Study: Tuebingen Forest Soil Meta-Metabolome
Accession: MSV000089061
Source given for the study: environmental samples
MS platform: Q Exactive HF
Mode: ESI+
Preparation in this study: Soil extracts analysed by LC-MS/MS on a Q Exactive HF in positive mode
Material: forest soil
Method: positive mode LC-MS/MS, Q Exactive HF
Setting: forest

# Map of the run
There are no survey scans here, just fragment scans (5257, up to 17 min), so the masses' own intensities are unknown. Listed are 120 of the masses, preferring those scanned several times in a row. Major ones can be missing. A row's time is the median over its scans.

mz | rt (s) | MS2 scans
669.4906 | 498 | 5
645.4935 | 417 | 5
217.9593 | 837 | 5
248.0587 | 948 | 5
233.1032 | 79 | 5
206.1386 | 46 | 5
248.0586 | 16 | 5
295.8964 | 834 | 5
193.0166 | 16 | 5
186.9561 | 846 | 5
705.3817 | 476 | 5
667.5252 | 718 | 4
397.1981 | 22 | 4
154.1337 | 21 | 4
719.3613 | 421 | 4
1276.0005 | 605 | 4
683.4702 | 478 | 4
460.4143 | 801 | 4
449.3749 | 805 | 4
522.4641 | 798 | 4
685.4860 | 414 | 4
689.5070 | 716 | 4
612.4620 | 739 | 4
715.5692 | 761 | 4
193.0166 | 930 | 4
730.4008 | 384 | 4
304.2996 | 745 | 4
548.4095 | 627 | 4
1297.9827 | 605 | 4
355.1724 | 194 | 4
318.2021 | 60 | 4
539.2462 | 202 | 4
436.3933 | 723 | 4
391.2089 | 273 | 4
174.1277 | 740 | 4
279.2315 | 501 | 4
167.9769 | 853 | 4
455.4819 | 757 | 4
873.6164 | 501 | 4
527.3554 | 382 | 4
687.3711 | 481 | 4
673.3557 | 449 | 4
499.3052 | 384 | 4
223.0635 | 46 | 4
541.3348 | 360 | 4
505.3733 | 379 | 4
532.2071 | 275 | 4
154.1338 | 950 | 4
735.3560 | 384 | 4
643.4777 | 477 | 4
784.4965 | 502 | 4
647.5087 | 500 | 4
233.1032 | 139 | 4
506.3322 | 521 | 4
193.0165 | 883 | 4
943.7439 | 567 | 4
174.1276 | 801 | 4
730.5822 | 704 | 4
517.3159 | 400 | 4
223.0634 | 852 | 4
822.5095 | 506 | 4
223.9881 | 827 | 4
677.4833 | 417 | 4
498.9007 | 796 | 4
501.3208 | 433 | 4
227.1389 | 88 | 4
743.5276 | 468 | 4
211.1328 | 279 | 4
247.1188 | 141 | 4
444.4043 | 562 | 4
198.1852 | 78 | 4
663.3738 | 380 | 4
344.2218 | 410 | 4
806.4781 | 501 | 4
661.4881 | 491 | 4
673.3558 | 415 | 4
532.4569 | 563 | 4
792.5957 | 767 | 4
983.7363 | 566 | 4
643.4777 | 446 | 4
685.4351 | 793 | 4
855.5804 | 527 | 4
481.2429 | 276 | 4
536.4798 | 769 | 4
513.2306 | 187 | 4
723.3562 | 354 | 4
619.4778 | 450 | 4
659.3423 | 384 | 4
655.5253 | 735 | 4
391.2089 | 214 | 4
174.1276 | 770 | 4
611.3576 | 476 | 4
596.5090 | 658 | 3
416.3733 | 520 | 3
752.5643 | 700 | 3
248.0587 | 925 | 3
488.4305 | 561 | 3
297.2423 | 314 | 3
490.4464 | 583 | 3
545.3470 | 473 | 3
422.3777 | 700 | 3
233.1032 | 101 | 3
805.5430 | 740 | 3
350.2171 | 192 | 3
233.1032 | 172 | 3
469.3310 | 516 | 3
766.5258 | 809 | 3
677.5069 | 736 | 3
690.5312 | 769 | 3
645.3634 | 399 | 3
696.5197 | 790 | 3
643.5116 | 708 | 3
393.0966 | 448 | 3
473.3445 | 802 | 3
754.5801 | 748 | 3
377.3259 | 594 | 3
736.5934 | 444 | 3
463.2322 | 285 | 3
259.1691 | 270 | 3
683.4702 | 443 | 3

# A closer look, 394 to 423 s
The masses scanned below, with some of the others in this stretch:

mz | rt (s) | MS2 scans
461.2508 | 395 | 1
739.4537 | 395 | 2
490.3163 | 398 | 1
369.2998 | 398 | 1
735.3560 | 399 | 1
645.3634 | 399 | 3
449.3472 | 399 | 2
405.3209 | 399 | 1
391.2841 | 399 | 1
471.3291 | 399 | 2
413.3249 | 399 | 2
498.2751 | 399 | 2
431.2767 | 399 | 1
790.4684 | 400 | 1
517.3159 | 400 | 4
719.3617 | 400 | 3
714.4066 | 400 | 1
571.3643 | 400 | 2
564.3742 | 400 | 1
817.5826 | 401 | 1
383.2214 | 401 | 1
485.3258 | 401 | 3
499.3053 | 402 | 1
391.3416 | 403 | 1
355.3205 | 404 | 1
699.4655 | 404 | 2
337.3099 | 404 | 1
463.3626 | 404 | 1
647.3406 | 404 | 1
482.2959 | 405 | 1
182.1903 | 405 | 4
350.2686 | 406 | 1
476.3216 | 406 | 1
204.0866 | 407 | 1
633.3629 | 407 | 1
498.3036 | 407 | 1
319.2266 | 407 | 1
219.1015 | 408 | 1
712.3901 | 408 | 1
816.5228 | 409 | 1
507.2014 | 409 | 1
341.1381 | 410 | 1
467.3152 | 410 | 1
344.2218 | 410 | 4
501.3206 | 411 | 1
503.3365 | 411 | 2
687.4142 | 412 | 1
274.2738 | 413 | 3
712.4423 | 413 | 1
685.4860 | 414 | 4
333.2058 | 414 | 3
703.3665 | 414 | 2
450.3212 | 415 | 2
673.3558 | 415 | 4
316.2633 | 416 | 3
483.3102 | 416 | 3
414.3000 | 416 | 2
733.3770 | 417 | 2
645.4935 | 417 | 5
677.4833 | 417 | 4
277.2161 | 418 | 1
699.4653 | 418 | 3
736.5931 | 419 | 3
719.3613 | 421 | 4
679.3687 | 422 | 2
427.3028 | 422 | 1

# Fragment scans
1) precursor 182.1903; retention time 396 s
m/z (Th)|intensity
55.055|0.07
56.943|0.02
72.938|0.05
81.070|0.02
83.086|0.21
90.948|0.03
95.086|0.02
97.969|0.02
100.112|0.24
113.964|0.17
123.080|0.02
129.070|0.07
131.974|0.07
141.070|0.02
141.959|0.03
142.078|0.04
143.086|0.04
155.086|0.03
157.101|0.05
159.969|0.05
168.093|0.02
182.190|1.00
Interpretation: The ion is C12H24N+.

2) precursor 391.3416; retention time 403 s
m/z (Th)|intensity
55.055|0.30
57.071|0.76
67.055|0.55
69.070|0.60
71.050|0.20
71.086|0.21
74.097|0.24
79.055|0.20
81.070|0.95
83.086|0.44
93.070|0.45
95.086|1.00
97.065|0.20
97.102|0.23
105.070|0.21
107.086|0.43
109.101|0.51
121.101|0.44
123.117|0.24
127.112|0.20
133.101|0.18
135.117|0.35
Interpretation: Tentative composition C22H47O5+. The call may need more than this one scan. (p = 0.53).
Annotated peaks:
127.112 = C8H15O+
109.101 = C8H13+
107.086 = C8H11+
105.070 = C8H9+
97.102 = C7H13+
97.065 = C6H9O+
95.086 = C7H11+
93.070 = C7H9+
83.086 = C6H11+
81.070 = C6H9+
79.055 = C6H7+
71.086 = C5H11+
71.050 = C4H7O+
69.070 = C5H9+
67.055 = C5H7+
57.071 = C4H9+
55.055 = C4H7+
Structure candidates for C22H46O5 [M+H]+, most likely first:
0.10 2-[2-[2-(2-tetradecoxyethoxy)ethoxy]ethoxy]ethanol, CCCCCCCCCCCCCCOCCOCCOCCOCCO
0.90 something else

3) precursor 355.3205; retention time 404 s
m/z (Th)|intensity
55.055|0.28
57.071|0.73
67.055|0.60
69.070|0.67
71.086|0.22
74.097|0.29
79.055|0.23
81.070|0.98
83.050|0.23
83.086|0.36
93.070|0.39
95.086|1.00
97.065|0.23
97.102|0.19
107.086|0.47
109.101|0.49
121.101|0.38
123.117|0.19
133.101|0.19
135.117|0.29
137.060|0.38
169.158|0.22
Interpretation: Likely formula C22H42O3 ([M+H]+, ion C22H43O3+). (p = 0.84).
Annotated peaks:
169.158 = C11H21O+ (C11H22O2 lost)
109.101 = C8H13+
107.086 = C8H11+
97.102 = C7H13+
97.065 = C6H9O+
95.086 = C7H11+
93.070 = C7H9+
83.086 = C6H11+
83.050 = C5H7O+
81.070 = C6H9+
79.055 = C6H7+
71.086 = C5H11+
69.070 = C5H9+
67.055 = C5H7+
57.071 = C4H9+
55.055 = C4H7+

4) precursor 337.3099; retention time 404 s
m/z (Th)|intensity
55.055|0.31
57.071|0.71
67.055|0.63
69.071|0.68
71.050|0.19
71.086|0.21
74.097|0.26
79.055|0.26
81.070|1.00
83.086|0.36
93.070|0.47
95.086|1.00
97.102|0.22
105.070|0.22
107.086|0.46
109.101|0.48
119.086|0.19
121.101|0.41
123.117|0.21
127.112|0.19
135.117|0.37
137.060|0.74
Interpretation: Elutes with scan 3, and together they fit one molecule, C22H42O3, as [M+H]+ there and [M+H-H2O]+ here. The ion is then C22H41O2+.
Annotated peaks:
127.112 = C8H15O+
119.086 = C9H11+
109.101 = C8H13+
107.086 = C8H11+
105.070 = C8H9+
97.102 = C7H13+
95.086 = C7H11+
93.070 = C7H9+
83.086 = C6H11+
81.070 = C6H9+
79.055 = C6H7+
71.086 = C5H11+
71.050 = C4H7O+
69.071 = C5H9+
67.055 = C5H7+
57.071 = C4H9+
55.055 = C4H7+

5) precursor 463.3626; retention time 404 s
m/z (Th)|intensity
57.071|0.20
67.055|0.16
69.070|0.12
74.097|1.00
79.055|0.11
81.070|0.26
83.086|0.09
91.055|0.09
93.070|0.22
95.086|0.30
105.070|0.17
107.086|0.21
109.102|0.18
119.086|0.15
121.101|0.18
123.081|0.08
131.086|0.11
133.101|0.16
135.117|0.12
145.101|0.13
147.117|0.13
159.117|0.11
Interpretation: By mass alone: 123.081 C8H11O+, 119.086 C9H11+, 109.102 C8H13+, 107.086 C8H11+, 105.070 C8H9+, 95.086 C7H11+, 93.070 C7H9+, 91.055 C7H7+, 81.070 C6H9+. No formula scored well. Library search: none.

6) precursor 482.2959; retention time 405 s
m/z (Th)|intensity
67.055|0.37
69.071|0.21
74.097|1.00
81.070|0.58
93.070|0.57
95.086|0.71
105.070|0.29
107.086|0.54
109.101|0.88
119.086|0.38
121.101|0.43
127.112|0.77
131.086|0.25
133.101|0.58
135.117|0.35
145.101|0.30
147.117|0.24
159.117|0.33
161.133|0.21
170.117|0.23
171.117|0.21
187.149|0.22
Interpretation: By mass alone: 171.117 C13H15+, 161.133 C12H17+, 127.112 C8H15O+, 119.086 C9H11+, 109.101 C8H13+, 107.086 C8H11+, 105.070 C8H9+, 95.086 C7H11+, 93.070 C7H9+, 81.070 C6H9+. No formula scored well. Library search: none.

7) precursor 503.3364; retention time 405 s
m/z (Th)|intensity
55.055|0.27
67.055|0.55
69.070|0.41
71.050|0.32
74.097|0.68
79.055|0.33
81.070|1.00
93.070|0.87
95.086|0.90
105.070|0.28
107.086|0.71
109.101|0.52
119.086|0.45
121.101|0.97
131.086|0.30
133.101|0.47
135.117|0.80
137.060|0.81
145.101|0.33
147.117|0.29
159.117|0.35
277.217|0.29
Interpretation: The ion is C30H47O6+. (p = 0.99).
Annotated peaks:
277.217 = C18H29O2+
137.060 = C8H9O2+
119.086 = C9H11+
109.101 = C8H13+
107.086 = C8H11+
105.070 = C8H9+
95.086 = C7H11+
93.070 = C7H9+
81.070 = C6H9+
79.055 = C6H7+
71.050 = C4H7O+
69.070 = C5H9+
67.055 = C5H7+
55.055 = C4H7+

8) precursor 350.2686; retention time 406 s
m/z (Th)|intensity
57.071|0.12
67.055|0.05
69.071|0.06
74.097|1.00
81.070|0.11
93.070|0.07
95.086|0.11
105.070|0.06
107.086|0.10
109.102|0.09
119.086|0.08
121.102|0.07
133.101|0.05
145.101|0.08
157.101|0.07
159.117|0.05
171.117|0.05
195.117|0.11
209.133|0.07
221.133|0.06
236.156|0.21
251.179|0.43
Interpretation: The ion is C21H36NO3+. (p = 1.00).
Annotated peaks:
251.179 = C19H23+
236.156 = C18H20+•
171.117 = C13H15+
157.101 = C12H13+
119.086 = C9H11+
109.102 = C8H13+
107.086 = C8H11+
105.070 = C8H9+
95.086 = C7H11+
93.070 = C7H9+
81.070 = C6H9+
69.071 = C5H9+
67.055 = C5H7+
57.071 = C4H9+

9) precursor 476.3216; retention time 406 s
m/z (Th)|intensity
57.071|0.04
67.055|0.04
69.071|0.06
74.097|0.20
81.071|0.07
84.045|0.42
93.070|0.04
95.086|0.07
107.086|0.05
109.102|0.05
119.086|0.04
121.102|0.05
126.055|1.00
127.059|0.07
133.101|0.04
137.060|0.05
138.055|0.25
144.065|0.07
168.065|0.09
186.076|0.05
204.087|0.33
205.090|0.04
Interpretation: Ranked ion formulas (unconfirmed): C24H46NO8+ 0.69. If C24H46NO8+: peaks explained: 204.087 C8H14NO5+, 186.076 C8H12NO4+, 168.065 C8H10NO3+, 137.060 C8H9O2+, 119.086 C9H11+, 109.102 C8H13+, 107.086 C8H11+, 95.086 C7H11+, 93.070 C7H9+, 81.071 C6H9+, 69.071 C5H9+. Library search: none.

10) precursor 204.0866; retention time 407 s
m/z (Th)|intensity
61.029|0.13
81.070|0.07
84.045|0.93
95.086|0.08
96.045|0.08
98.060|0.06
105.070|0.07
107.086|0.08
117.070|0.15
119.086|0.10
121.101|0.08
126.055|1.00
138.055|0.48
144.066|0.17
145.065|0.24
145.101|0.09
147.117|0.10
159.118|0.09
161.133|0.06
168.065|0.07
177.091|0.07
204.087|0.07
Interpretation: The ion is C8H14NO5+. (p = 0.99).
Annotated peaks:
204.087 = precursor
168.065 = C8H10NO3+ (2 H2O lost)
144.066 = C6H10NO3+ (C2H4O2 lost)
138.055 = C7H8NO2+
126.055 = C6H8NO2+ (C2H6O3 lost)
98.060 = C5H8NO+ (C3H6O4 lost)
96.045 = C5H6NO+ (C3H8O4 lost)
95.086 = C7H11+ (CH3NO5 lost)
84.045 = C4H6NO+ (C4H8O4 lost)
81.070 = C6H9+ (C2H5NO5 lost)
61.029 = C2H5O2+ (C6H9NO3 lost)

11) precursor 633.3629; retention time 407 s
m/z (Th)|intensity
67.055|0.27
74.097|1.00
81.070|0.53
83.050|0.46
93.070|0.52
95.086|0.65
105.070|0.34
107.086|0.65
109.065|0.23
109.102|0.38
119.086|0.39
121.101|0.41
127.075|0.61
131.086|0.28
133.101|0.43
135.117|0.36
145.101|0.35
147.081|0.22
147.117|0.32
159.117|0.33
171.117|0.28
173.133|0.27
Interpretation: By mass alone: 173.133 C13H17+, 171.117 C13H15+, 127.075 C7H11O2+, 119.086 C9H11+, 109.102 C8H13+, 109.065 C7H9O+, 107.086 C8H11+, 105.070 C8H9+, 95.086 C7H11+, 93.070 C7H9+, 83.050 C5H7O+. No formula scored well. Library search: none.

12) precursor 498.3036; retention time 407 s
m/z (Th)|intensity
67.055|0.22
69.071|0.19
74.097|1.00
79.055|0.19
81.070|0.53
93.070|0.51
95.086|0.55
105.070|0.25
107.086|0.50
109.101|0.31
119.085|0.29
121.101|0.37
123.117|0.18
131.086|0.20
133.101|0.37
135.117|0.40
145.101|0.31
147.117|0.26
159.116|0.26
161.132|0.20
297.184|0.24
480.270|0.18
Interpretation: By mass alone: 161.132 C12H17+, 119.085 C9H11+, 109.101 C8H13+, 107.086 C8H11+, 105.070 C8H9+, 95.086 C7H11+, 93.070 C7H9+, 81.070 C6H9+, 79.055 C6H7+. No formula scored well. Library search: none.

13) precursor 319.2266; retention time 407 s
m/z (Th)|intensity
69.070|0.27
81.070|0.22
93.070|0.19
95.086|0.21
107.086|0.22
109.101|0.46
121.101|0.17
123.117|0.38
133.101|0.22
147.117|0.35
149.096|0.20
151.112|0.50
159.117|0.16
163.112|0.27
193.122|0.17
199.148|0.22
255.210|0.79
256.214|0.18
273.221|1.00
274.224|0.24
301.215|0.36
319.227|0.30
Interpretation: The ion is C20H31O3+. (p = 1.00).
Annotated peaks:
319.227 = precursor
273.221 = C19H29O+ (CH2O2 lost)
255.210 = C19H27+ (CH2O2 + H2O lost)
199.148 = C15H19+ (C5H12O3 lost)
193.122 = C12H17O2+ (C8H14O lost)
163.112 = C11H15O+ (C9H16O2 lost)
151.112 = C10H15O+ (C10H16O2 lost)
149.096 = C10H13O+ (C10H18O2 lost)
109.101 = C8H13+
107.086 = C8H11+
95.086 = C7H11+
93.070 = C7H9+
81.070 = C6H9+
69.070 = C5H9+

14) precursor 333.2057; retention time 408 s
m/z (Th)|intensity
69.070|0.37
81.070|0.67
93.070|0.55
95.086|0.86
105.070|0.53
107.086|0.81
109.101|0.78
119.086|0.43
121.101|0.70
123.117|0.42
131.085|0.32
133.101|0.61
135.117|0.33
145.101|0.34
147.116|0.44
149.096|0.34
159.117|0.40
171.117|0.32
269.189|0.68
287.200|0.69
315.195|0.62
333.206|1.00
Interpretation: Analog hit: 7-ethenyl-1,4a,7-trimethyl-6-oxo-2,3,4,8,8a,9,10,10a-octahydrophenanthrene-1-carboxylic acid | C=CC1(C)CC2CCC3C(C)(C(=O)O)CCCC3(C)C2=CC1=O | [M+H]+ | delta +15.9949 | +O. 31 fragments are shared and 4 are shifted. Likely C20H28O4, observed as [M+H]+. Reads as an extra oxygen (hydroxylated or oxidized form). The scaffold is a hypothesis.
Annotated peaks:
333.206 = precursor
287.200 = C19H27O2+ (CH2O2 lost)
269.189 = C19H25O+ (CH2O2 + H2O lost)
171.117 = C13H15+ (C7H14O4 lost)
149.096 = C10H13O+ (C10H16O3 lost)
119.086 = C9H11+
109.101 = C8H13+
107.086 = C8H11+
105.070 = C8H9+
95.086 = C7H11+
93.070 = C7H9+
81.070 = C6H9+
69.070 = C5H9+

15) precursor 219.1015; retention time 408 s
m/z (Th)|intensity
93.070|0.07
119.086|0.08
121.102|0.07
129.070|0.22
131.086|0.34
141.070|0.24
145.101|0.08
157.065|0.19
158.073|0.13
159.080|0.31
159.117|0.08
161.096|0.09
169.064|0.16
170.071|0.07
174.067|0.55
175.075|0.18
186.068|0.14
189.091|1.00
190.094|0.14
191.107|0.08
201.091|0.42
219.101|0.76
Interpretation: The ion is C13H15O3+. (p = 1.00).
Annotated peaks:
219.101 = precursor
201.091 = C13H13O2+ (H2O lost)
191.107 = C12H15O2+ (CO lost)
189.091 = C12H13O2+ (CH2O lost)
186.068 = C12H10O2+•
175.075 = C11H11O2+ (C2H4O lost)
174.067 = C11H10O2+•
169.064 = C12H9O+
161.096 = C11H13O+ (C2H2O2 lost)
159.080 = C11H11O+ (C2H4O2 lost)
158.073 = C11H10O+•
157.065 = C11H9O+ (C2H6O2 lost)
141.070 = C11H9+ (C2H6O3 lost)
129.070 = C10H9+ (C3H6O3 lost)
119.086 = C9H11+ (C4H4O3 lost)
93.070 = C7H9+ (C6H6O3 lost)

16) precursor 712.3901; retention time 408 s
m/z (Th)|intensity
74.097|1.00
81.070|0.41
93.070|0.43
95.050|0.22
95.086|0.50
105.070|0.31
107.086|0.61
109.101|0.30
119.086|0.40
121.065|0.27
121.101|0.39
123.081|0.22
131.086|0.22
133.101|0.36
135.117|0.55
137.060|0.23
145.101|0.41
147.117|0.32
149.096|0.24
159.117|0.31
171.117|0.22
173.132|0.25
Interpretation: Tentative composition C36H58NO13+. (p = 0.79).
Annotated peaks:
173.132 = C13H17+
171.117 = C13H15+
149.096 = C10H13O+
137.060 = C8H9O2+
123.081 = C8H11O+
121.065 = C8H9O+
119.086 = C9H11+
109.101 = C8H13+
107.086 = C8H11+
105.070 = C8H9+
95.086 = C7H11+
95.050 = C6H7O+
93.070 = C7H9+
81.070 = C6H9+

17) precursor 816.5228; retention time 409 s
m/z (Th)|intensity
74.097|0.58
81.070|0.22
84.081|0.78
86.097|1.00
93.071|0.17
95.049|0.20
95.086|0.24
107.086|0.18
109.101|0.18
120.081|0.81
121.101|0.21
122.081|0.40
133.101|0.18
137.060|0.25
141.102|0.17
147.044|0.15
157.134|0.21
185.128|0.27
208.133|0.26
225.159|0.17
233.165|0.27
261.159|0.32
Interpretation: By mass alone: 157.134 C8H17N2O+, 141.102 C7H13N2O+, 122.081 C4H12NO3+, 120.081 C8H10N+, 109.101 C8H13+, 107.086 C8H11+, 95.049 C6H7O+, 86.097 C5H12N+, 84.081 C5H10N+. Often a marker: 120.081 (phenylalanine immonium), 86.097 (leucine or isoleucine immonium), 84.081 (lysine or pipecolate immonium); isomers are possible. No formula scored well. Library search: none.

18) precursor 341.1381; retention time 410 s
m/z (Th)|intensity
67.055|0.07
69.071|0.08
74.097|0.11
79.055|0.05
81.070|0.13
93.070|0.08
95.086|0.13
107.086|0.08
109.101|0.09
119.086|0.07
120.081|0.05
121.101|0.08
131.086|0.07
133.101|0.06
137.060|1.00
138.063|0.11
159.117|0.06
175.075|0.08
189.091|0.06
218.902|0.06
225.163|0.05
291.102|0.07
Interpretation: The ion is C20H21O5+. (p = 1.00).
Annotated peaks:
291.102 = C19H15O3+
189.091 = C12H13O2+ (C8H8O3 lost)
175.075 = C11H11O2+ (C9H10O3 lost)
137.060 = C8H9O2+
119.086 = C9H11+
109.101 = C8H13+
107.086 = C8H11+
95.086 = C7H11+
93.070 = C7H9+
81.070 = C6H9+
79.055 = C6H7+
69.071 = C5H9+
67.055 = C5H7+

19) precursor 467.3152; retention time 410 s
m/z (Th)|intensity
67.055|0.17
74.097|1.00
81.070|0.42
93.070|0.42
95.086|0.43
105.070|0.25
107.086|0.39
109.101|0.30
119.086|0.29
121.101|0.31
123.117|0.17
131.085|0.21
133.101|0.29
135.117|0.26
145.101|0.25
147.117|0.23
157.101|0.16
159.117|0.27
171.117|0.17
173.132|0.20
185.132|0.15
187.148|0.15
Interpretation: The ion is C30H43O4+. Another ion of the same compound would help confirm this. (p = 0.97).
Annotated peaks:
187.148 = C14H19+
185.132 = C14H17+
173.132 = C13H17+
171.117 = C13H15+
157.101 = C12H13+
119.086 = C9H11+
109.101 = C8H13+
107.086 = C8H11+
105.070 = C8H9+
95.086 = C7H11+
93.070 = C7H9+
81.070 = C6H9+
67.055 = C5H7+

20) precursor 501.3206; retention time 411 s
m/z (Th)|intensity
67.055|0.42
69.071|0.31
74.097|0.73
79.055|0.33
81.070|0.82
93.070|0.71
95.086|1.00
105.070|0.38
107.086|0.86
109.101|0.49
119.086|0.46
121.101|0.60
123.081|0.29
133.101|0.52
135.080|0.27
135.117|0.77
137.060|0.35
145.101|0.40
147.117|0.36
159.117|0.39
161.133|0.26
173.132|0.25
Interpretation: The ion is C30H45O6+. (p = 0.99).
Annotated peaks:
173.132 = C13H17+
161.133 = C12H17+
137.060 = C8H9O2+
135.080 = C9H11O+
123.081 = C8H11O+
119.086 = C9H11+
109.101 = C8H13+
107.086 = C8H11+
105.070 = C8H9+
95.086 = C7H11+
93.070 = C7H9+
81.070 = C6H9+
79.055 = C6H7+
69.071 = C5H9+
67.055 = C5H7+

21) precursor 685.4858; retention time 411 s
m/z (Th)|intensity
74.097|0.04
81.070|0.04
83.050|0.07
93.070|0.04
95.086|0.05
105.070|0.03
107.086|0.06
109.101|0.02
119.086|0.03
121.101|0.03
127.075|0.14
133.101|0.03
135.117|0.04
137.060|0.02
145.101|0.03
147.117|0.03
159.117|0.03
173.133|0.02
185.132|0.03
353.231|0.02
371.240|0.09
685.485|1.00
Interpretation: By mass alone: 173.133 C13H17+, 127.075 C7H11O2+, 119.086 C9H11+, 109.101 C8H13+, 107.086 C8H11+, 105.070 C8H9+, 95.086 C7H11+, 93.070 C7H9+, 83.050 C5H7O+, 74.097 C4H12N+. No formula scored well. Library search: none.

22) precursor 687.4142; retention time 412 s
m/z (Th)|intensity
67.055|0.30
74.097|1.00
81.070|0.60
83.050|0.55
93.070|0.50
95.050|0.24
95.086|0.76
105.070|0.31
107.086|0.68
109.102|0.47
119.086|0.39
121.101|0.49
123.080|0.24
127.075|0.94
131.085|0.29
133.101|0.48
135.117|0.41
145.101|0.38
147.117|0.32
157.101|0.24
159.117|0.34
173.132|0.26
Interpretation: By mass alone: 173.132 C13H17+, 127.075 C7H11O2+, 123.080 C8H11O+, 119.086 C9H11+, 109.102 C8H13+, 107.086 C8H11+, 105.070 C8H9+, 95.086 C7H11+, 95.050 C6H7O+, 93.070 C7H9+, 83.050 C5H7O+, 81.070 C6H9+. No formula scored well. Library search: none.

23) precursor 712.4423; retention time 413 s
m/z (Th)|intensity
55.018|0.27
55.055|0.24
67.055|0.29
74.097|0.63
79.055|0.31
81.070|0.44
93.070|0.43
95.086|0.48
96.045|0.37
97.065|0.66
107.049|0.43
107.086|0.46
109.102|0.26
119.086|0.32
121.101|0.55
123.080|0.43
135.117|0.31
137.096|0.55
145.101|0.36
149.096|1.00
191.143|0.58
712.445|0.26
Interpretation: By mass alone: 149.096 C10H13O+, 137.096 C9H13O+, 123.080 C8H11O+, 119.086 C9H11+, 109.102 C8H13+, 107.086 C8H11+, 107.049 C7H7O+, 97.065 C6H9O+, 96.045 C5H6NO+, 95.086 C7H11+, 93.070 C7H9+, 81.070 C6H9+, 79.055 C6H7+. No formula scored well. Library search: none.

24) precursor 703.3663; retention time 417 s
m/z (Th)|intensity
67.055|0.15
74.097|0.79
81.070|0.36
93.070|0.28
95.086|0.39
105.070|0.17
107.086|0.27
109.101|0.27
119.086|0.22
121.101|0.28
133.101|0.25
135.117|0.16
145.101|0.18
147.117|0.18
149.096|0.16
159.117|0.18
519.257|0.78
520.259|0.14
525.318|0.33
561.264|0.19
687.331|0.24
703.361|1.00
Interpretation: By mass alone: 149.096 C10H13O+, 119.086 C9H11+, 109.101 C8H13+, 107.086 C8H11+, 105.070 C8H9+, 95.086 C7H11+, 93.070 C7H9+, 81.070 C6H9+, 67.055 C5H7+. No formula scored well. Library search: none.

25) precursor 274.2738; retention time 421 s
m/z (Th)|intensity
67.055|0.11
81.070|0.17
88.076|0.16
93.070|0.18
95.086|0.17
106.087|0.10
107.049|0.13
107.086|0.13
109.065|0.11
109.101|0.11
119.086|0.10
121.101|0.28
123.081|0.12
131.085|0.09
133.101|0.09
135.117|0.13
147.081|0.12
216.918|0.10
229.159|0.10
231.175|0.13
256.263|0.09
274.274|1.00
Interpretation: The ion is C16H36NO2+. (p = 1.00).
Annotated peaks:
274.274 = precursor
256.263 = C16H34NO+ (H2O lost)
109.101 = C8H13+
107.086 = C8H11+
95.086 = C7H11+
93.070 = C7H9+
81.070 = C6H9+
67.055 = C5H7+

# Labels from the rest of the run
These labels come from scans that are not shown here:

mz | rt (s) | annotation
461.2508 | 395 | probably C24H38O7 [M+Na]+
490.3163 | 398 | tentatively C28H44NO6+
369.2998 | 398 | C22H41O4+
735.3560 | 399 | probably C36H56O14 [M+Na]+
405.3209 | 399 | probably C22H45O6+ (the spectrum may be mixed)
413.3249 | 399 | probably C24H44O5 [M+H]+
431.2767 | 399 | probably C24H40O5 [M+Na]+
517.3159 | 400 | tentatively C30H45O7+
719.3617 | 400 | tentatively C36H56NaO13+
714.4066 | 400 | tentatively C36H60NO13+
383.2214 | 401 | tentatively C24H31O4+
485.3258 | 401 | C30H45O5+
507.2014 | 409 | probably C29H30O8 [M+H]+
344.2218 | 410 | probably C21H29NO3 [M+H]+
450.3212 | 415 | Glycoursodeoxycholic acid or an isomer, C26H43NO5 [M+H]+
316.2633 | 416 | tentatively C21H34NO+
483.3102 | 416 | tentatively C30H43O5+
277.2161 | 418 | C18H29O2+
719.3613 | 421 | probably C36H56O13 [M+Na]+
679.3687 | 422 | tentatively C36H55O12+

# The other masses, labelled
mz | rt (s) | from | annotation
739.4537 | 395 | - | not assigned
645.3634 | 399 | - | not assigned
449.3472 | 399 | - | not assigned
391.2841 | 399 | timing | probably [M+H-H2O]+ of the molecule that gives 431.2767 (C24H40O5)
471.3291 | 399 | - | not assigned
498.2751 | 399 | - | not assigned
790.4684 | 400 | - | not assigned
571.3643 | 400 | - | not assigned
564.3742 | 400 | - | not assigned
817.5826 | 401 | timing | probably [2M+H]+ of the molecule that gives 431.2767 (C24H40O5)
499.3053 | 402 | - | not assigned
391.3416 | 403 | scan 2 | tentatively C22H47O5+
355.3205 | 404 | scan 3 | probably C22H42O3 [M+H]+
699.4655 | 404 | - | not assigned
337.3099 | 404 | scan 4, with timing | probably [M+H-H2O]+ of the molecule that gives 355.3205 (C22H42O3)
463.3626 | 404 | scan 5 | not assigned
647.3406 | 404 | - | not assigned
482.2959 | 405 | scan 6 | not assigned
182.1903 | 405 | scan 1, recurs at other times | probably C12H24N+ (perhaps background, or a peak's tail)
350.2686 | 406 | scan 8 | C21H36NO3+
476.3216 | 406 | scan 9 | not assigned
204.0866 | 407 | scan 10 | C8H14NO5+
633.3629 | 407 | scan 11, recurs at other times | not assigned (perhaps background, or a peak's tail)
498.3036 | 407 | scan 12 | not assigned
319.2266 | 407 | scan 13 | C20H31O3+
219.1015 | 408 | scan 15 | C13H15O3+
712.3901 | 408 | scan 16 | tentatively C36H58NO13+
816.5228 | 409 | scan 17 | not assigned
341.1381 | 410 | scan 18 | C20H21O5+
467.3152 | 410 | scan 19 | probably C30H43O4+
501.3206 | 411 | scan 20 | C30H45O6+
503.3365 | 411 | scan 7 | C30H47O6+
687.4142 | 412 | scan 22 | not assigned
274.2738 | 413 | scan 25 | C16H36NO2+
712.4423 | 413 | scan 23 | not assigned
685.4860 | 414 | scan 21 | not assigned
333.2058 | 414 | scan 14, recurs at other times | probably C20H28O4 [M+H]+ (perhaps background, or a peak's tail)
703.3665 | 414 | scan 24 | not assigned
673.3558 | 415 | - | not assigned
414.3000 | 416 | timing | probably [M+H-2H2O]+ of the molecule that gives 450.3212 (Glycoursodeoxycholic acid or an isomer)
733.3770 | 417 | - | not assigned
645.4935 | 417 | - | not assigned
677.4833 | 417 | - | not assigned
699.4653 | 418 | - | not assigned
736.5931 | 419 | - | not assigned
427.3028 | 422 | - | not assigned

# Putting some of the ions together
- At 399 s, 3 masses probably come from one molecule, C24H40O5: 431.2767 [M+Na]+, 391.2841 [M+H-H2O]+ and 817.5826 [2M+H]+.
- At 404 s, 2 masses probably come from one molecule, C22H42O3: 355.3205 [M+H]+ and 337.3099 [M+H-H2O]+.
- At 415 s, 2 masses probably come from one molecule, Glycoursodeoxycholic acid or an isomer (C26H43NO5): 450.3212 [M+H]+ and 414.3000 [M+H-2H2O]+.